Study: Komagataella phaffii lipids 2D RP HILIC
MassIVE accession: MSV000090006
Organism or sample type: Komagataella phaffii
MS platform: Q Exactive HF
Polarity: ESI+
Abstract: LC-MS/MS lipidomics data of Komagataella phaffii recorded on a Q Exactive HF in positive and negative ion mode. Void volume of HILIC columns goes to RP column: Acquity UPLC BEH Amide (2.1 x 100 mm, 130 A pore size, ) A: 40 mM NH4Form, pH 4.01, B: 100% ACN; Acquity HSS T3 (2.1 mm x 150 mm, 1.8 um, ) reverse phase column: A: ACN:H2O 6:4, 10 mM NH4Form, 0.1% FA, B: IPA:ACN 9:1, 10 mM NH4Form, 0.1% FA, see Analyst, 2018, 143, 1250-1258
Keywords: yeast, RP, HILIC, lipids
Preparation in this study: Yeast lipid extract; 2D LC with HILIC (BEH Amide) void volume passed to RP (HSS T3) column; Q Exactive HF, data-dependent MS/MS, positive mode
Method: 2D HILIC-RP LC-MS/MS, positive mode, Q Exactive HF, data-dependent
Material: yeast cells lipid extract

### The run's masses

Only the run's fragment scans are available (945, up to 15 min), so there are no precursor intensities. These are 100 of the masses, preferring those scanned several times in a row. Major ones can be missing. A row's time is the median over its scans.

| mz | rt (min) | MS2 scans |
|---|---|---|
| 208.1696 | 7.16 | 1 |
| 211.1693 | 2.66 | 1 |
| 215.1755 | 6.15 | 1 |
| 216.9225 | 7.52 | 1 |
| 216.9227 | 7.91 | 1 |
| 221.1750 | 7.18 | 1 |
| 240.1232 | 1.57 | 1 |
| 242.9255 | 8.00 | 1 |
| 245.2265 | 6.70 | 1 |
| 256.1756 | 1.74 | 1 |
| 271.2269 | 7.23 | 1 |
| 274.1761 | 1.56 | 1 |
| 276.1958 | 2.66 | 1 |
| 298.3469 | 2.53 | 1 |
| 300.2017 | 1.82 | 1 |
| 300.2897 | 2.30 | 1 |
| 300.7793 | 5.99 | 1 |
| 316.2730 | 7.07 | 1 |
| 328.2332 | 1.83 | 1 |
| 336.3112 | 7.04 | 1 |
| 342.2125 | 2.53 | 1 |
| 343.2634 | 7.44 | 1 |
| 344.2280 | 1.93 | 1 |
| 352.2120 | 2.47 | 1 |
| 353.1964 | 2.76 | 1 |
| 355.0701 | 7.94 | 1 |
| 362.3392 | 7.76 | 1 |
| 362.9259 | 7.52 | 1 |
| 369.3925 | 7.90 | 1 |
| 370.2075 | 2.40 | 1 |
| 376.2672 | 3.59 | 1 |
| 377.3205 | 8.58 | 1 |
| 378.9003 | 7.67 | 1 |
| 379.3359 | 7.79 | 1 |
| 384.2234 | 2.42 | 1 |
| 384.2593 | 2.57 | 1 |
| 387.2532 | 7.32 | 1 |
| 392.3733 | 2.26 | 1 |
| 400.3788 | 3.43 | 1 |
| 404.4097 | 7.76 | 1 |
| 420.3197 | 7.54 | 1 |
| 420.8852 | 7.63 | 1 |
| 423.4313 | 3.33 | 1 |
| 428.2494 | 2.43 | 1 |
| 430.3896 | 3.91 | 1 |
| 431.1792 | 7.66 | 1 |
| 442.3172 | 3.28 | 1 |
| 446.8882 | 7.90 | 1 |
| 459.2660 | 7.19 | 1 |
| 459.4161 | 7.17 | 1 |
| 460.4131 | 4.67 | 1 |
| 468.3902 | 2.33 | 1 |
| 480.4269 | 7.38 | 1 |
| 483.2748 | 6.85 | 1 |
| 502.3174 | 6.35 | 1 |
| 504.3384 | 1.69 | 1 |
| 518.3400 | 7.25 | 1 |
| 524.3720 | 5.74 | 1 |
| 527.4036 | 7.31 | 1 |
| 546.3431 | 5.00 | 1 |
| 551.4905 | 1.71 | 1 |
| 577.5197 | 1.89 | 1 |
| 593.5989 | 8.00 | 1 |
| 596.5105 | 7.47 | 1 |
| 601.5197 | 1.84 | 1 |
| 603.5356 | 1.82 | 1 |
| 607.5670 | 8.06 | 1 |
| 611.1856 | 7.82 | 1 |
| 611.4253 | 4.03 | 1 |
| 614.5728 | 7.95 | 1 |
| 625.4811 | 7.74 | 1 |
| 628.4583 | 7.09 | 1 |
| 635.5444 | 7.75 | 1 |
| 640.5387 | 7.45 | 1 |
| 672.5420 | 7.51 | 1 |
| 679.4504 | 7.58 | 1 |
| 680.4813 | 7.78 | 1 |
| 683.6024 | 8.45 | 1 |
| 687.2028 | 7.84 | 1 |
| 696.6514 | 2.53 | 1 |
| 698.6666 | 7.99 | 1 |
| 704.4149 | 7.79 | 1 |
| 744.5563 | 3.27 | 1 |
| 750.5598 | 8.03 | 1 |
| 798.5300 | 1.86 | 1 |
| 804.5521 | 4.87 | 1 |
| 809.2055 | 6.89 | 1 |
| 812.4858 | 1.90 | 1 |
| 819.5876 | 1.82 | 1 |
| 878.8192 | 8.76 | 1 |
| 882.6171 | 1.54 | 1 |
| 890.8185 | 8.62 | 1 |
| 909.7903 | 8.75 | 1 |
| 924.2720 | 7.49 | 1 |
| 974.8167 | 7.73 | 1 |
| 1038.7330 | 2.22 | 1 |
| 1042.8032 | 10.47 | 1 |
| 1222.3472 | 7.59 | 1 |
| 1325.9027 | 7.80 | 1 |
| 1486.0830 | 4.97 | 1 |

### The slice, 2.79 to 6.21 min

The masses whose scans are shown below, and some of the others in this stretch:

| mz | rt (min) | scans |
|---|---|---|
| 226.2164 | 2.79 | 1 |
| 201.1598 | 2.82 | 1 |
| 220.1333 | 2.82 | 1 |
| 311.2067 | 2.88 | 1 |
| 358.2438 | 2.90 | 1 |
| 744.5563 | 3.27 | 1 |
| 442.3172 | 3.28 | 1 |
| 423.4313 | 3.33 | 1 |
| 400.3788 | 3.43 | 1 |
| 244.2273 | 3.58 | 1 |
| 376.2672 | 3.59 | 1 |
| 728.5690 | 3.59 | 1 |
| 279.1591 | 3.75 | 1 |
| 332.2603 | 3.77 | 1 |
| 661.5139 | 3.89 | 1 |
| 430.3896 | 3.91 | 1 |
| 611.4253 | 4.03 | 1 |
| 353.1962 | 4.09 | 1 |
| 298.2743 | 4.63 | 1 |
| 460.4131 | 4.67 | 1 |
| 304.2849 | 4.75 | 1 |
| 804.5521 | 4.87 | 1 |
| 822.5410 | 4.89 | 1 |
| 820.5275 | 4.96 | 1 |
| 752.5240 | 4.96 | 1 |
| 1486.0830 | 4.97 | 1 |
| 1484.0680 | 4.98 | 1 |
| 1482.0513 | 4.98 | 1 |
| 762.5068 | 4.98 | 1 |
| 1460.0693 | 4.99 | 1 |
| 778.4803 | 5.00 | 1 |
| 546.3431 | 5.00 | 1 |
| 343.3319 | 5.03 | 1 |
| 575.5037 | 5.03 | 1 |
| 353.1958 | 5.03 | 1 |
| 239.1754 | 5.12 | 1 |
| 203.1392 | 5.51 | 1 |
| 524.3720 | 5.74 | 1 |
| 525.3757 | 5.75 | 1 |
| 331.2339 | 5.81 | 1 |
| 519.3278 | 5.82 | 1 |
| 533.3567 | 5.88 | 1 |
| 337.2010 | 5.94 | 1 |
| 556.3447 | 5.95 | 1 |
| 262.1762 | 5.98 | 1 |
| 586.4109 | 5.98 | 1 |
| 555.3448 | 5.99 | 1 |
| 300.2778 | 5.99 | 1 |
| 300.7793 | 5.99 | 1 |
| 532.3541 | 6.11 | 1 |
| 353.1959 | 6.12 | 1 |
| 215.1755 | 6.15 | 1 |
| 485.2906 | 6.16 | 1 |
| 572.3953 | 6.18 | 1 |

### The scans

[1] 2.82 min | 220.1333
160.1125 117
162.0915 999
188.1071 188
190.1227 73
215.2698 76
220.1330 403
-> The ion is C13H18NO2+. Confidence 0.93.
Peaks:
- 160.1125: C11H14N+
- 162.0915: C10H12NO+
- 188.1071: C12H14NO+
- 190.1227: C12H16NO+
- 220.1330: precursor

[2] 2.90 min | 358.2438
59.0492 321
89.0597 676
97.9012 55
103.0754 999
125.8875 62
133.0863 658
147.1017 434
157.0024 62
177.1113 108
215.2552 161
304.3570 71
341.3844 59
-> [M+NH4]+ of C15H32O8, probably COCCOCCOCCOCCOCCOCCOCCO. Confidence 0.77.
Candidates for C15H32O8 [M+NH4]+, with the chance of each:
- COCCOCCOCCOCCOCCOCCOCCO (77%)
- none of these (23%)
Peaks:
- 59.0492: C3H7O+
- 89.0597: C4H9O2+
- 103.0754: C5H11O2+ (*CCOCCOC)
- 133.0863: C6H13O3+
- 147.1017: C7H15O3+ (*CCOCCOCCOC)
- 177.1113: C8H17O4+

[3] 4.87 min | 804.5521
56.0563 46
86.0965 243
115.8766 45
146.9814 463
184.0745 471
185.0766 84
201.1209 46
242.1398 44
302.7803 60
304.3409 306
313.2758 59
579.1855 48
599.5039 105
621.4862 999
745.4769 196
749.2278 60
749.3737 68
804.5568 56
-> Ion formula probably C44H80NNaO8P+. Confidence 0.62. Class: Glycerophospholipids.
Peaks:
- 86.0965: C5H12N+
- 146.9814: C2H5NaO4P+
- 184.0745: C5H15NO4P+
- 242.1398: C12H20NO4+
- 745.4769: C41H71NaO8P+
- 804.5568: precursor

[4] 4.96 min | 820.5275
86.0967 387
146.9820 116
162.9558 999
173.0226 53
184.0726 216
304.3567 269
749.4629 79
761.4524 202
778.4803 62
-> Neutral losses: C3H9N to 761.4524. Small ions: 86.0967 C5H12N+. No confident formula. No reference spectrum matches.

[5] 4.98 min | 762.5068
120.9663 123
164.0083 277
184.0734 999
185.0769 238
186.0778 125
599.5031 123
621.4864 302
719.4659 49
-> Ion formula probably C41H74NNaO8P+. Confidence 0.74.
Peaks:
- 164.0083: C2H8NNaO4P+
- 719.4659: C39H69NaO8P+

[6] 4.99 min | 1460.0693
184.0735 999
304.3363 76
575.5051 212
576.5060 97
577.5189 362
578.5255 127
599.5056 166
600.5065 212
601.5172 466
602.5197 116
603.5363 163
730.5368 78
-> The ion is C80H153N2O16P2+. This ion alone may not settle the call. Some main peaks are unassigned, so the spectrum may be mixed.

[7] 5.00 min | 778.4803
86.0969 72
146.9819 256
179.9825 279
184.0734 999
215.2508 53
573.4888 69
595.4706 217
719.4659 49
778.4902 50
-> Probably PE 36:4, C41H74NO8P, as [M+K]+. This ion alone may not settle the call. Confidence 0.77.
Peaks:
- 86.0969: C5H12N+
- 179.9825: C2H8KNO4P+
- 573.4888: C37H65O4+

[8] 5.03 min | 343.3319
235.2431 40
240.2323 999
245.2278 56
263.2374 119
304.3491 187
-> Ion formula probably C20H43N2O2+. Confidence 0.80.
Peaks:
- 235.2431: C17H31+
- 240.2323: C15H30NO+

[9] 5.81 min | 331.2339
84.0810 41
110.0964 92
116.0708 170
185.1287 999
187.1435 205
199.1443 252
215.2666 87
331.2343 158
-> Ranked ion formulas (unconfirmed): C15H31N4O4+, score 0.57. The first would be C15H30N4O4 as [M+H]+. Assuming C15H31N4O4+: assigned product ions: 199.1443 C10H19N2O2+, 187.1435 C9H19N2O2+, 185.1287 C9H17N2O2+, 116.0708 C5H10NO2+, 110.0964 C7H12N+, 84.0810 C5H10N+. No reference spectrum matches.

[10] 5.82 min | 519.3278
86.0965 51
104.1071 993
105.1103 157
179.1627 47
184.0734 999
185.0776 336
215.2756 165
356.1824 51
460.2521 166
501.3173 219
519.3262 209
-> Neutral losses: H2O to 501.3173. Small ions: 104.1071 C5H14NO+, 86.0965 C5H12N+. Commonly read as 104.1071 (choline), though other structures fit. No confident formula. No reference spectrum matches.

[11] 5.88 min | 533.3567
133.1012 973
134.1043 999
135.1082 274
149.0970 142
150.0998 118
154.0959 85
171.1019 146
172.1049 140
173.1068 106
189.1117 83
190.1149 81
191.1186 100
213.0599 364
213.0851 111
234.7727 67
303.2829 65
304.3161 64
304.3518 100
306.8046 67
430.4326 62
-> Small ions: 173.1068 C11H13N2+, 171.1019 C9H15O3+, 133.1012 C10H13+. No confident formula. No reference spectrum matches.

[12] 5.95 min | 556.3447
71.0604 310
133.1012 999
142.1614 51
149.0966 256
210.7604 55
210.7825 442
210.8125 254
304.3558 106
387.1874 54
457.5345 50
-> Small ions: 149.0966 C10H13O+, 133.1012 C10H13+, 71.0604 C3H7N2+. No confident formula. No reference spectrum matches.

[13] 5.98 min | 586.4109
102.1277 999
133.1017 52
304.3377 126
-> Ranked ion formulas (unconfirmed): C35H56NO6+, score 0.68. Assuming C35H56NO6+: fragments: 133.1017 C10H13+, 102.1277 C6H16N+. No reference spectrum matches.

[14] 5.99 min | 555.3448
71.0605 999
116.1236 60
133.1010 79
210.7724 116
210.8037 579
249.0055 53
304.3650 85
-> Small ions: 133.1010 C10H13+, 71.0605 C3H7N2+. No confident formula. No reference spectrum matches.

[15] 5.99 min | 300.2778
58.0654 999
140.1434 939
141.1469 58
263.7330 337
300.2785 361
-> Small ions: 58.0654 C3H8N+. No confident formula. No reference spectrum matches.

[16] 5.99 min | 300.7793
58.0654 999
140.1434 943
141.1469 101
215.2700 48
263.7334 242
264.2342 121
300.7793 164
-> Small ions: 58.0654 C3H8N+. No confident formula. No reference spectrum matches.

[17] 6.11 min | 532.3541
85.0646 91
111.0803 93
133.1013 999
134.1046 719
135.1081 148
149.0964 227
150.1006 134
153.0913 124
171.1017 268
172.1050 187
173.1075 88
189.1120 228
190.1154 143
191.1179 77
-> Ion formula probably C31H48NO6+. What was isolated is the M+2 isotope of that ion. Confidence 0.64.

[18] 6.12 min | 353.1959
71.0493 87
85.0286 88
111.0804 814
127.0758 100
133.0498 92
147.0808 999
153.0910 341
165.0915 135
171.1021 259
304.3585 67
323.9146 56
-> Likely formula C19H28O6 ([M+H]+, ion C19H29O6+). Confidence 0.86.
Peaks:
- 71.0493: C4H7O+
- 85.0286: C4H5O2+
- 111.0804: C7H11O+
- 127.0758: C7H11O2+
- 133.0498: C5H9O4+
- 147.0808: C10H11O+
- 153.0910: C9H13O2+
- 165.0915: C10H13O2+
- 171.1021: C9H15O3+

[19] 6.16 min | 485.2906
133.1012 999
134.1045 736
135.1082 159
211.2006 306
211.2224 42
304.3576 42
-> The ion is C29H41O6+. This ion alone may not settle the call. Some main peaks are unassigned, so the spectrum may be mixed.

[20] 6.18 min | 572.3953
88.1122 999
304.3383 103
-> Small ions: 88.1122 C5H14N+. Ranked ion formulas (unconfirmed): C34H54NO6+, score 0.43. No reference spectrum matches.

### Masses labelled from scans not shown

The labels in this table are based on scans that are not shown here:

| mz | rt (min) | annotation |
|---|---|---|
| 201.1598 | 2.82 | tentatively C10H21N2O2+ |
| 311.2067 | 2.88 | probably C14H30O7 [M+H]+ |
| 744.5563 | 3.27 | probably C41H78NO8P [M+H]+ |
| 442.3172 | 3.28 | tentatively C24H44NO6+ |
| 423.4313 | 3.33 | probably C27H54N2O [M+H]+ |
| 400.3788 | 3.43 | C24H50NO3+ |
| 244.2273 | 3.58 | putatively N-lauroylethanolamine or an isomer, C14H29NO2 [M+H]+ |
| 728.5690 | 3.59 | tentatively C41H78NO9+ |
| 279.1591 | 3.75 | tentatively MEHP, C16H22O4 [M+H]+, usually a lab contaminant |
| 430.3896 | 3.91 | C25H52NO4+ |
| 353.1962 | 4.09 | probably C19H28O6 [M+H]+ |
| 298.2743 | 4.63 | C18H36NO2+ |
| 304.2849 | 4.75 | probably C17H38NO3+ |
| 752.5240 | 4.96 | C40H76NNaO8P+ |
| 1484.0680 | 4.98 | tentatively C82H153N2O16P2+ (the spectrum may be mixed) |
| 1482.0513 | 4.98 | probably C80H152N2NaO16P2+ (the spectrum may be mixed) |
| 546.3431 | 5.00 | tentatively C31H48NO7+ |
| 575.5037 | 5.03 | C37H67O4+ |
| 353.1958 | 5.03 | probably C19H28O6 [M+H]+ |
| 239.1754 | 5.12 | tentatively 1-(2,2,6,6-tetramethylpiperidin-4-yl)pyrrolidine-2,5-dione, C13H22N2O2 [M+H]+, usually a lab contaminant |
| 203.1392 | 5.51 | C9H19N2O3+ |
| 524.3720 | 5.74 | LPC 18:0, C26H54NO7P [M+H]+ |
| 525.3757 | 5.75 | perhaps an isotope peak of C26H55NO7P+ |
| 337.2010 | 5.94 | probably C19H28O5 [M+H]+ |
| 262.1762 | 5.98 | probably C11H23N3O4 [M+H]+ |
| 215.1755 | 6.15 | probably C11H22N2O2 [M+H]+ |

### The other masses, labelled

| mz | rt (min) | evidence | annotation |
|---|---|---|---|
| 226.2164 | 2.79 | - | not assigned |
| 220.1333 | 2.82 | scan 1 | C13H18NO2+ |
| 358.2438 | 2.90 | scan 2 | likely COCCOCCOCCOCCOCCOCCOCCO, C15H32O8 [M+NH4]+, usually a lab contaminant |
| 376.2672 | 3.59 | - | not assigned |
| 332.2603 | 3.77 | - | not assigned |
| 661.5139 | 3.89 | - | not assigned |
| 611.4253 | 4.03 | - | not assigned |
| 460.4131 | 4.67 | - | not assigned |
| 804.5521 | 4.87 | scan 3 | tentatively C44H80NNaO8P+ |
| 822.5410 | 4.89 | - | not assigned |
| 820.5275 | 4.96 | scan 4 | not assigned |
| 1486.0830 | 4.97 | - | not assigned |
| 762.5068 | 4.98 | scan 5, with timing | probably [M+Na]+ of the molecule that gives 778.4803 (likely PE 36:4) |
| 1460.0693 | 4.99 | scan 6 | probably C80H153N2O16P2+ (the spectrum may be mixed) |
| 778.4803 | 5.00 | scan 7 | likely PE 36:4, C41H74NO8P [M+K]+ |
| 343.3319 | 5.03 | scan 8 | tentatively C20H43N2O2+ |
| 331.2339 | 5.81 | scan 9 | not assigned |
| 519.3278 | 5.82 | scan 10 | not assigned |
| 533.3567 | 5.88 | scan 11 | not assigned |
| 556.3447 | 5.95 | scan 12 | not assigned |
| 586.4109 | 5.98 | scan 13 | not assigned |
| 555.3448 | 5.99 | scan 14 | not assigned |
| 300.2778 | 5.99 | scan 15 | not assigned |
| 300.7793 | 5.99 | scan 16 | not assigned |
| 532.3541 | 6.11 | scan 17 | perhaps an isotope peak of C31H48NO6+ |
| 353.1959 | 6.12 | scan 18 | probably C19H28O6 [M+H]+ |
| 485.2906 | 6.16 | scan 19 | probably C29H41O6+ (the spectrum may be mixed) |
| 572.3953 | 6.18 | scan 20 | not assigned |

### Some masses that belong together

- At 5.00 min, 2 masses probably come from one molecule, likely PE 36:4 (C41H74NO8P): 778.4803 [M+K]+ and 762.5068 [M+Na]+.